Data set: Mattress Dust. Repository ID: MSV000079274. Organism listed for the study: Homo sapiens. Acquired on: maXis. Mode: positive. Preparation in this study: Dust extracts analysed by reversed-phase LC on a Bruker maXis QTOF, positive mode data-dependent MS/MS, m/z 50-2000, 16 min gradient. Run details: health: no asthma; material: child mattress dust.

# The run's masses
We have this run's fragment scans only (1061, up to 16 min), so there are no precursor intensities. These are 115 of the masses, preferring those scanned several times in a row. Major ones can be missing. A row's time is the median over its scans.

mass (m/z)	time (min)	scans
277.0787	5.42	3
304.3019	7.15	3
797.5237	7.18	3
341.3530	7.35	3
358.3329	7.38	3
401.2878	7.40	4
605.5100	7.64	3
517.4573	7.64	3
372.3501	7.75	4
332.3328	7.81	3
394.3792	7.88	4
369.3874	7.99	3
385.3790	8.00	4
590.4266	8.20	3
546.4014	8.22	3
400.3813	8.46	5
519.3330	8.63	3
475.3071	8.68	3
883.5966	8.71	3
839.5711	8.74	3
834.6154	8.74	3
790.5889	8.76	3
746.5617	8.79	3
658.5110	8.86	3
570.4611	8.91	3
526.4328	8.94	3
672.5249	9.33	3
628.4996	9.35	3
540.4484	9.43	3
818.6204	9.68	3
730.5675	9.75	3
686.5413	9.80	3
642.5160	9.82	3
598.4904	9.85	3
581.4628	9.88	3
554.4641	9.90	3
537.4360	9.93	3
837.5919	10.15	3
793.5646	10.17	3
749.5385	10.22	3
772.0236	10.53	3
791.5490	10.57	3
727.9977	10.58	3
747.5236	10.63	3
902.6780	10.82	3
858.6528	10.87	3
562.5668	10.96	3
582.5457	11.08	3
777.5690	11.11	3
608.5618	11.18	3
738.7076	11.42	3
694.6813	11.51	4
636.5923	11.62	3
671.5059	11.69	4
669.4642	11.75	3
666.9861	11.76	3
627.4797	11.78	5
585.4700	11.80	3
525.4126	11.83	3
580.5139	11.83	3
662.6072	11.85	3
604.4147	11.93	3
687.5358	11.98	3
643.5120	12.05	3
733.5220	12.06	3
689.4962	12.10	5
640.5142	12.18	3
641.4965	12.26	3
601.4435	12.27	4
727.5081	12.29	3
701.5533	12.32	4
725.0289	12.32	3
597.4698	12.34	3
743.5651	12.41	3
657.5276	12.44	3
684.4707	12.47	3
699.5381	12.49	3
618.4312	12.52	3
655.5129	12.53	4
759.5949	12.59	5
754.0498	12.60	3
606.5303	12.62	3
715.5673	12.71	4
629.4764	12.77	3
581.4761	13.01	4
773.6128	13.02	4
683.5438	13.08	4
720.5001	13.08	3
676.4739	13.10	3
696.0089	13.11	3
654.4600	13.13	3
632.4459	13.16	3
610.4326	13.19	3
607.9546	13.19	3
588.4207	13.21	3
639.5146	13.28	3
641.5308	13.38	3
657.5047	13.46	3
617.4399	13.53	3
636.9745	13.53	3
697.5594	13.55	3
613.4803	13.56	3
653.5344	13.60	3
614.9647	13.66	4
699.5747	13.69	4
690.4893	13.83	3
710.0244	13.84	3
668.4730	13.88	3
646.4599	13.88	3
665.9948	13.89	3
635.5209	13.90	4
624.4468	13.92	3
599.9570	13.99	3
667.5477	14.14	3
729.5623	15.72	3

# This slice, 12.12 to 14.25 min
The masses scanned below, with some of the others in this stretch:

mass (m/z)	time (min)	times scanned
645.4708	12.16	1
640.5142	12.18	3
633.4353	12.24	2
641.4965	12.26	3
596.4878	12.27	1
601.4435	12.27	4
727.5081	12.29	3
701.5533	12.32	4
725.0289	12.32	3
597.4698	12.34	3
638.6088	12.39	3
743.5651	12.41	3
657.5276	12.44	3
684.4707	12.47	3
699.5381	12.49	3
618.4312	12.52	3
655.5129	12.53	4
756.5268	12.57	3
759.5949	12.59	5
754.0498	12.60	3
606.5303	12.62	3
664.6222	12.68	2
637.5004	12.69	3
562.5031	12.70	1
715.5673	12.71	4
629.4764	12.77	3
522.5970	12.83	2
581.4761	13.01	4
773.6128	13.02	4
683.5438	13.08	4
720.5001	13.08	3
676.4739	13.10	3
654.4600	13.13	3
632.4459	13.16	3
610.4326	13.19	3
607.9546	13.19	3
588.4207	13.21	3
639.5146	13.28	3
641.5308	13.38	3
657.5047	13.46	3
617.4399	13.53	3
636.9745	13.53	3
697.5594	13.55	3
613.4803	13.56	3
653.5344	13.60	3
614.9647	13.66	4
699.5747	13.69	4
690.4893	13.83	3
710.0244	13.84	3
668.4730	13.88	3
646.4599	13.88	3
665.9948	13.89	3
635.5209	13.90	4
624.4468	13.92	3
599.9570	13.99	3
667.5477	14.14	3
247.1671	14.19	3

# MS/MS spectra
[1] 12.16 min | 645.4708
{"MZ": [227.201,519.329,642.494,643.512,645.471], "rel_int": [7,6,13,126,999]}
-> Ion formula probably C37H66NaO7+. Another ion of the same compound would help confirm this.

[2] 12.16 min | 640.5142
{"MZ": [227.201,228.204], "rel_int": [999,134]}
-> [M+NH4]+ of C37H66O7; a weak lead is CCCCCCCCCCCC(=O)OCCOCCOCCOCCOCCOc1ccc(CCCCCCCCC)cc1 or something close to it. Estimated probability 0.60.
Assigned peaks:
227.201 C14H27O2+

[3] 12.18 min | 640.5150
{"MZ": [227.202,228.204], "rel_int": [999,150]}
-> [M+NH4]+ of C37H66O7; a weak lead is CCCCCCCCCCCC(=O)OCCOCCOCCOCCOCCOc1ccc(CCCCCCCCC)cc1 or something close to it. Estimated probability 0.60.
Assigned peaks:
227.202 C14H27O2+

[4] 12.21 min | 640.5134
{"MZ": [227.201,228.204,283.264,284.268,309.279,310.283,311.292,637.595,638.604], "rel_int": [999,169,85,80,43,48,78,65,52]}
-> [M+NH4]+ of C37H66O7; a weak lead is CCCCCCCCCCCC(=O)OCCOCCOCCOCCOCCOc1ccc(CCCCCCCCC)cc1 or something close to it. Estimated probability 0.60.
Assigned peaks:
311.292 C20H39O2+
309.279 C20H37O2+
283.264 C18H35O2+
227.201 C14H27O2+

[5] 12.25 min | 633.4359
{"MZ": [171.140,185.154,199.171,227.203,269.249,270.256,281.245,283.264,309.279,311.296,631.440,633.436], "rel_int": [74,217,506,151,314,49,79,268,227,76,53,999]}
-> By mass alone: 171.140 C10H19O2+. Formula candidates: C37H61O8+ 0.17. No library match.

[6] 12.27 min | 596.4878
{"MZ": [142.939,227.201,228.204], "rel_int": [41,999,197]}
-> Ion formula probably C35H66NO6+. Estimated probability 0.68.
Assigned peaks:
227.201 C14H27O2+

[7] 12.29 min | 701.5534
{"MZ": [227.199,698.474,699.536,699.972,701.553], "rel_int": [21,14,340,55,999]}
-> Formula candidates: C40H77O9+ 0.12. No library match.

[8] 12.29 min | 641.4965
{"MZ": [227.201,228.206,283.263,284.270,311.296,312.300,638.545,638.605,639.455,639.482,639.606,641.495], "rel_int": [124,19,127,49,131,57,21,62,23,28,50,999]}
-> Formula candidates: C37H69O8+ 0.22. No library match.

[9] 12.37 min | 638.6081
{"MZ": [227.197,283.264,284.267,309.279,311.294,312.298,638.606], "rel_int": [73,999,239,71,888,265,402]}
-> Ion formula probably C40H80NO4+. Estimated probability 0.85.
Assigned peaks:
638.606 precursor
311.294 C20H39O2+
309.279 C20H37O2+
283.264 C18H35O2+

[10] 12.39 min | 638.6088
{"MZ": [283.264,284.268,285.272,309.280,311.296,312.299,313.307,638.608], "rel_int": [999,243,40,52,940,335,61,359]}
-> Ion formula probably C40H80NO4+. Estimated probability 0.85.
Assigned peaks:
638.608 precursor
313.307 C20H41O2+
311.296 C20H39O2+
309.280 C20H37O2+
283.264 C18H35O2+

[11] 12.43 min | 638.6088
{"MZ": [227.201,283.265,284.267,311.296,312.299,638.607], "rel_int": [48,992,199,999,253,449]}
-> Ion formula probably C40H80NO4+. Estimated probability 0.85.
Assigned peaks:
638.607 precursor
311.296 C20H39O2+
283.265 C18H35O2+
227.201 C14H27O2+

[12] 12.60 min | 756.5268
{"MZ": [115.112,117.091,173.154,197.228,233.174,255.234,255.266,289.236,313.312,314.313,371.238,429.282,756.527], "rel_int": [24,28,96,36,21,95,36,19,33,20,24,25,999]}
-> Formula candidates: C41H74NO11+ 0.37. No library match.

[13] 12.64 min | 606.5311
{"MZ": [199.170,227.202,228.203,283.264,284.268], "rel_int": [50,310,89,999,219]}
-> Formula candidates: C34H72NO7+ 0.54; C41H68NO2+ 0.11. Under C34H72NO7+: assigned ions: 283.264 C18H35O2+, 227.202 C14H27O2+, 199.170 C12H23O2+. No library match.

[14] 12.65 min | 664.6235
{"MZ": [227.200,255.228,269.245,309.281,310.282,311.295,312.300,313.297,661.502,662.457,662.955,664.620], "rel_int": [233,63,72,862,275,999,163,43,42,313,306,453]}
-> Ion formula probably C42H82NO4+. A better scan would help confirm this. Estimated probability 0.71.
Structure candidates for C42H82NO4 [M]+, most likely first:
CCCCCCCCC=CCCCCCCCC(=O)OCC[N+](C)(C)CCOC(=O)CCCCCCCCCCCCCCCCC (in silico) 0.10
other 0.90
Assigned peaks:
664.620 precursor
311.295 C20H39O2+
309.281 C20H37O2+
269.245 C17H33O2+
227.200 C14H27O2+

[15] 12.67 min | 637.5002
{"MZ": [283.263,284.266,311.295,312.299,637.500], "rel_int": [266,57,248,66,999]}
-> Reads as inorganic or metal-containing ion. A better scan would help confirm this. Estimated probability 0.70.

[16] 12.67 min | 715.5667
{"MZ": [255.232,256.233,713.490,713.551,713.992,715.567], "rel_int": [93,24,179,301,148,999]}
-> Ion formula probably C43H80KO5+. Another ion of the same compound would help confirm this.

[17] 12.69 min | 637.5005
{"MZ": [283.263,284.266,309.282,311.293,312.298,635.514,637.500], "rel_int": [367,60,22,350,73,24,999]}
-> Reads as inorganic or metal-containing ion. A better scan would help confirm this. Estimated probability 0.73.

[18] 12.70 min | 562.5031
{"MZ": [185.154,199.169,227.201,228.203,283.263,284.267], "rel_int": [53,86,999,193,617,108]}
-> [M+NH4]+ of C32H64O6; a weak lead is 2-[2-[2-(2-dodecoxyethoxy)ethoxy]ethoxy]ethyl dodecanoate, CCCCCCCCCCCCOCCOCCOCCOCCOC(=O)CCCCCCCCCCC or something close to it. A better scan would help confirm this. Estimated probability 0.66.
Assigned peaks:
283.263 C18H35O2+
227.201 C14H27O2+
199.169 C12H23O2+
185.154 C11H21O2+

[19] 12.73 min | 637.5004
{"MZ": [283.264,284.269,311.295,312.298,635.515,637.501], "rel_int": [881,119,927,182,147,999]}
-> Reads as inorganic or metal-containing ion. A better scan would help confirm this. Estimated probability 0.73.

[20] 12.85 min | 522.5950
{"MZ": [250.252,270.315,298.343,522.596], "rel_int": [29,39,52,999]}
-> Ion formula probably C36H76N+.

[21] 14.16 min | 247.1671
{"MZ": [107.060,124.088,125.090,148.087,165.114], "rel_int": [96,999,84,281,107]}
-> Ion formula probably C12H19N6+. Estimated probability 0.74.
Assigned peaks:
165.114 C8H13N4+ (C4H6N2 lost)
148.087 C8H10N3+ (C4H9N3 lost)
124.088 C6H10N3+
107.060 C6H7N2+

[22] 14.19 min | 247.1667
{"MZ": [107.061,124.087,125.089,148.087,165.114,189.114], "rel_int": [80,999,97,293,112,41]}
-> Ion formula probably C12H19N6+. Estimated probability 0.74.
Assigned peaks:
189.114 C10H13N4+ (C2H6N2 lost)
165.114 C8H13N4+ (C4H6N2 lost)
148.087 C8H10N3+ (C4H9N3 lost)
124.087 C6H10N3+
107.061 C6H7N2+

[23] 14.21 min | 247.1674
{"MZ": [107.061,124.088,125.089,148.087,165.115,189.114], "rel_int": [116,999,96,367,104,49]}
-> Ion formula probably C12H19N6+. Estimated probability 0.74.
Assigned peaks:
189.114 C10H13N4+ (C2H6N2 lost)
165.115 C8H13N4+ (C4H6N2 lost)
148.087 C8H10N3+ (C4H9N3 lost)
124.088 C6H10N3+
107.061 C6H7N2+

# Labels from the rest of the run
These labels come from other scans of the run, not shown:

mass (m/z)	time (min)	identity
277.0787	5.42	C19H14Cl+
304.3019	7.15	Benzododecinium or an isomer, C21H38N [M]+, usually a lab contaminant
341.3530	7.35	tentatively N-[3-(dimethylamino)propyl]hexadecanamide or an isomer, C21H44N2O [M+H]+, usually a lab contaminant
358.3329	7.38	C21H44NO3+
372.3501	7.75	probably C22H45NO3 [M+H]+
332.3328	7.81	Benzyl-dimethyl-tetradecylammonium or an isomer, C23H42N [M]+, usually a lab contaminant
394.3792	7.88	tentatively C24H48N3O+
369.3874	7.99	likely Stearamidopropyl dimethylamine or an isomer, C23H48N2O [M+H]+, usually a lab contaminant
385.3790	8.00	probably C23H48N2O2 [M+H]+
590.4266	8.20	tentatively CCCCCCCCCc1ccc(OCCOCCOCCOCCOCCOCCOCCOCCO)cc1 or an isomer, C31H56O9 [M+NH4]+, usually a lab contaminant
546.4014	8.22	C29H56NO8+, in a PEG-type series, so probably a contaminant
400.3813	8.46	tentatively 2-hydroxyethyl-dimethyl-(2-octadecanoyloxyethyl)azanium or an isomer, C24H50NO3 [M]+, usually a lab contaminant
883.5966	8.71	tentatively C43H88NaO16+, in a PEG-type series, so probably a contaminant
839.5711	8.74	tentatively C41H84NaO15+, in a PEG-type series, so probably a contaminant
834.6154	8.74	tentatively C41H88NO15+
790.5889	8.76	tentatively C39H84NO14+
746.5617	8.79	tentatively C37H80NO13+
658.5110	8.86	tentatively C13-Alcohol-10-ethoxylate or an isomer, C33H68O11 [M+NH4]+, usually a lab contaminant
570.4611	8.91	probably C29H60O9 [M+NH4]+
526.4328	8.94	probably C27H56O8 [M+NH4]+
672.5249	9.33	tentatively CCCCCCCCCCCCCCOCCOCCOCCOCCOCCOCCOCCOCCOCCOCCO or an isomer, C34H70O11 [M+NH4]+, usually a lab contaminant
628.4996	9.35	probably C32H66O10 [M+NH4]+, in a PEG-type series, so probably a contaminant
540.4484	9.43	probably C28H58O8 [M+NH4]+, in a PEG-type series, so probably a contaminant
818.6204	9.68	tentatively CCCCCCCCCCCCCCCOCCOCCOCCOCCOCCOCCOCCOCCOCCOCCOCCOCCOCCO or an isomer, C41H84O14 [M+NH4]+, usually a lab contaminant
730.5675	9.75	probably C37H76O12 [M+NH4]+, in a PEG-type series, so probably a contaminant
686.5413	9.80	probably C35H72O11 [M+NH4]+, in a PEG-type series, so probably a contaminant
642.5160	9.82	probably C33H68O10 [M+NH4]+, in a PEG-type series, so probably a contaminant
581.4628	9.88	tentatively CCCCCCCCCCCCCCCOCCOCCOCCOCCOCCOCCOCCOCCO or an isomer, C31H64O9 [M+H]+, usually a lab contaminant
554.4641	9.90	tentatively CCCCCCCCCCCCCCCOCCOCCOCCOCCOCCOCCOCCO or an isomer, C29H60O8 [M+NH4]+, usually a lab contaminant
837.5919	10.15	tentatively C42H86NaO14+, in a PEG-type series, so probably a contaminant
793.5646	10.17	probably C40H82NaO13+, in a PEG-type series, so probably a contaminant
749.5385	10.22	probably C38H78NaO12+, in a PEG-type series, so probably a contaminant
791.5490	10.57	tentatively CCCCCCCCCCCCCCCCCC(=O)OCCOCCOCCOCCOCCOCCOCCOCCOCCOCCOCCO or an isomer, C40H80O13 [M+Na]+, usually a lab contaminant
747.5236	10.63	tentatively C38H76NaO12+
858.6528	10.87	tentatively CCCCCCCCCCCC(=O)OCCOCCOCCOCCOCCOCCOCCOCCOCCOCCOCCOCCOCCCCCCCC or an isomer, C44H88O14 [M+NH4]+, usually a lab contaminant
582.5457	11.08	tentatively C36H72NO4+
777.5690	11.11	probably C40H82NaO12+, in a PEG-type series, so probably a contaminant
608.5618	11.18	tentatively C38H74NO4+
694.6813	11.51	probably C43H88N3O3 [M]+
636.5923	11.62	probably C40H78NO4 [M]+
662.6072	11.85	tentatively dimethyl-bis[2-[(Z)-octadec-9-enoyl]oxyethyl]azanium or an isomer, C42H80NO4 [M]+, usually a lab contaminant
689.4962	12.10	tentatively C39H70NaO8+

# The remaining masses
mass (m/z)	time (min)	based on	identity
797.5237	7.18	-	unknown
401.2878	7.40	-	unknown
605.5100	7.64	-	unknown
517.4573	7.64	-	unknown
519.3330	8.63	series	probably a PEG-type polymer or detergent, in a series 44.026 Da apart in neutral mass
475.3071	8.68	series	probably a PEG-type polymer or detergent, in a series 44.026 Da apart in neutral mass
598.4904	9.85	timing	probably [M+NH4]+ of the molecule that gives 581.4628 (tentatively CCCCCCCCCCCCCCCOCCOCCOCCOCCOCCOCCOCCOCCO or an isomer), usually a lab contaminant
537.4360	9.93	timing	probably [M+H]+ of the molecule that gives 554.4641 (tentatively CCCCCCCCCCCCCCCOCCOCCOCCOCCOCCOCCOCCO or an isomer), usually a lab contaminant
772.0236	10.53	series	probably a PEG-type polymer or detergent, in a series 44.026 Da apart in neutral mass
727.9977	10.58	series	probably a PEG-type polymer or detergent, in a series 44.026 Da apart in neutral mass
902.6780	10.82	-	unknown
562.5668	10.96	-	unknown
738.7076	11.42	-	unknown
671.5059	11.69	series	probably a PEG-type polymer or detergent, in a series 44.026 Da apart in neutral mass
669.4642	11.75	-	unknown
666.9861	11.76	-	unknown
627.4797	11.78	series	probably a PEG-type polymer or detergent, in a series 44.026 Da apart in neutral mass
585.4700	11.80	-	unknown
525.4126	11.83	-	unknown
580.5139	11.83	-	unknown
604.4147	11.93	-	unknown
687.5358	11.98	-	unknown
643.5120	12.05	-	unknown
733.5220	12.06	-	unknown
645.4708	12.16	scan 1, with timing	probably [M+Na]+ of the molecule that gives 640.5142 (C37H66O7), usually a lab contaminant
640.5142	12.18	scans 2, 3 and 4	tentatively CCCCCCCCCCCC(=O)OCCOCCOCCOCCOCCOc1ccc(CCCCCCCCC)cc1 or an isomer, C37H66O7 [M+NH4]+, usually a lab contaminant
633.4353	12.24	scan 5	unknown
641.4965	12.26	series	probably a PEG-type polymer or detergent, in a series 44.026 Da apart in neutral mass
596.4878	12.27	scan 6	tentatively C35H66NO6+
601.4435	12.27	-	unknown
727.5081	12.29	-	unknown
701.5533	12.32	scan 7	unknown
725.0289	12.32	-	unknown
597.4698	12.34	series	probably a PEG-type polymer or detergent, in a series 44.026 Da apart in neutral mass
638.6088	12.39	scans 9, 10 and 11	tentatively C40H80NO4+
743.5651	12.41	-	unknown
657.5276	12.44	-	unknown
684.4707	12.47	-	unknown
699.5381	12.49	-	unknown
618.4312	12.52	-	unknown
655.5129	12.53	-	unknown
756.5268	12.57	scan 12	unknown
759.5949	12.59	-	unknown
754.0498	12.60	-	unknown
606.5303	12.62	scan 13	unknown
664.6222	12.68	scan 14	tentatively C42H82NO4+
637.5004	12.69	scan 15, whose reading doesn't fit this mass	unknown
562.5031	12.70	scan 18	tentatively 2-[2-[2-(2-dodecoxyethoxy)ethoxy]ethoxy]ethyl dodecanoate or an isomer, C32H64O6 [M+NH4]+, usually a lab contaminant
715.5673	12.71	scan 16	tentatively C43H80KO5+
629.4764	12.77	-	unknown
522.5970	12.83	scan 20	tentatively C36H76N+
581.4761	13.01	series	probably a PEG-type polymer or detergent, in a series 44.026 Da apart in neutral mass
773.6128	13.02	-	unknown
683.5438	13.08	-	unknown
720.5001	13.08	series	probably a PEG-type polymer or detergent, in a series 44.026 Da apart in neutral mass
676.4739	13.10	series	probably a PEG-type polymer or detergent, in a series 44.026 Da apart in neutral mass
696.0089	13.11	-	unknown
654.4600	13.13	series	probably a PEG-type polymer or detergent, in a series 44.026 Da apart in neutral mass
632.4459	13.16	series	probably a PEG-type polymer or detergent, in a series 44.026 Da apart in neutral mass
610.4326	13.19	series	probably a PEG-type polymer or detergent, in a series 44.026 Da apart in neutral mass
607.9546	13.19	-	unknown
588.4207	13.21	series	probably a PEG-type polymer or detergent, in a series 44.026 Da apart in neutral mass
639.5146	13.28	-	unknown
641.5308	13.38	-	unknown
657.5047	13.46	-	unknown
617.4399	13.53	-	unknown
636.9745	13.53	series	probably a PEG-type polymer or detergent, in a series 44.026 Da apart in neutral mass
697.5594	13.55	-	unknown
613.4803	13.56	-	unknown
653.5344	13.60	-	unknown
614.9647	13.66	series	probably a PEG-type polymer or detergent, in a series 44.026 Da apart in neutral mass
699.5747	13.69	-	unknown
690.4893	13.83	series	probably a PEG-type polymer or detergent, in a series 44.026 Da apart in neutral mass
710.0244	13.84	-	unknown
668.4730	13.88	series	probably a PEG-type polymer or detergent, in a series 44.026 Da apart in neutral mass
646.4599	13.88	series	probably a PEG-type polymer or detergent, in a series 44.026 Da apart in neutral mass
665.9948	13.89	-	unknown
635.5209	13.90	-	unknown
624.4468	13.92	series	probably a PEG-type polymer or detergent, in a series 44.026 Da apart in neutral mass
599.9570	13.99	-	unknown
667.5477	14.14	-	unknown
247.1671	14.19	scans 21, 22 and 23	tentatively C12H19N6+
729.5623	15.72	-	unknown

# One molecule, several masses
- At 9.88 min, 2 masses probably come from one molecule, tentatively CCCCCCCCCCCCCCCOCCOCCOCCOCCOCCOCCOCCOCCO or an isomer (C31H64O9), usually a lab contaminant: 581.4628 [M+H]+ and 598.4904 [M+NH4]+.
- At 9.90 min, 2 masses probably come from one molecule, tentatively CCCCCCCCCCCCCCCOCCOCCOCCOCCOCCOCCOCCO or an isomer (C29H60O8), usually a lab contaminant: 554.4641 [M+NH4]+ and 537.4360 [M+H]+.
- At 12.18 min, 2 masses probably come from one molecule, tentatively CCCCCCCCCCCC(=O)OCCOCCOCCOCCOCCOc1ccc(CCCCCCCCC)cc1 or an isomer (C37H66O7), usually a lab contaminant: 640.5142 [M+NH4]+ and 645.4708 [M+Na]+.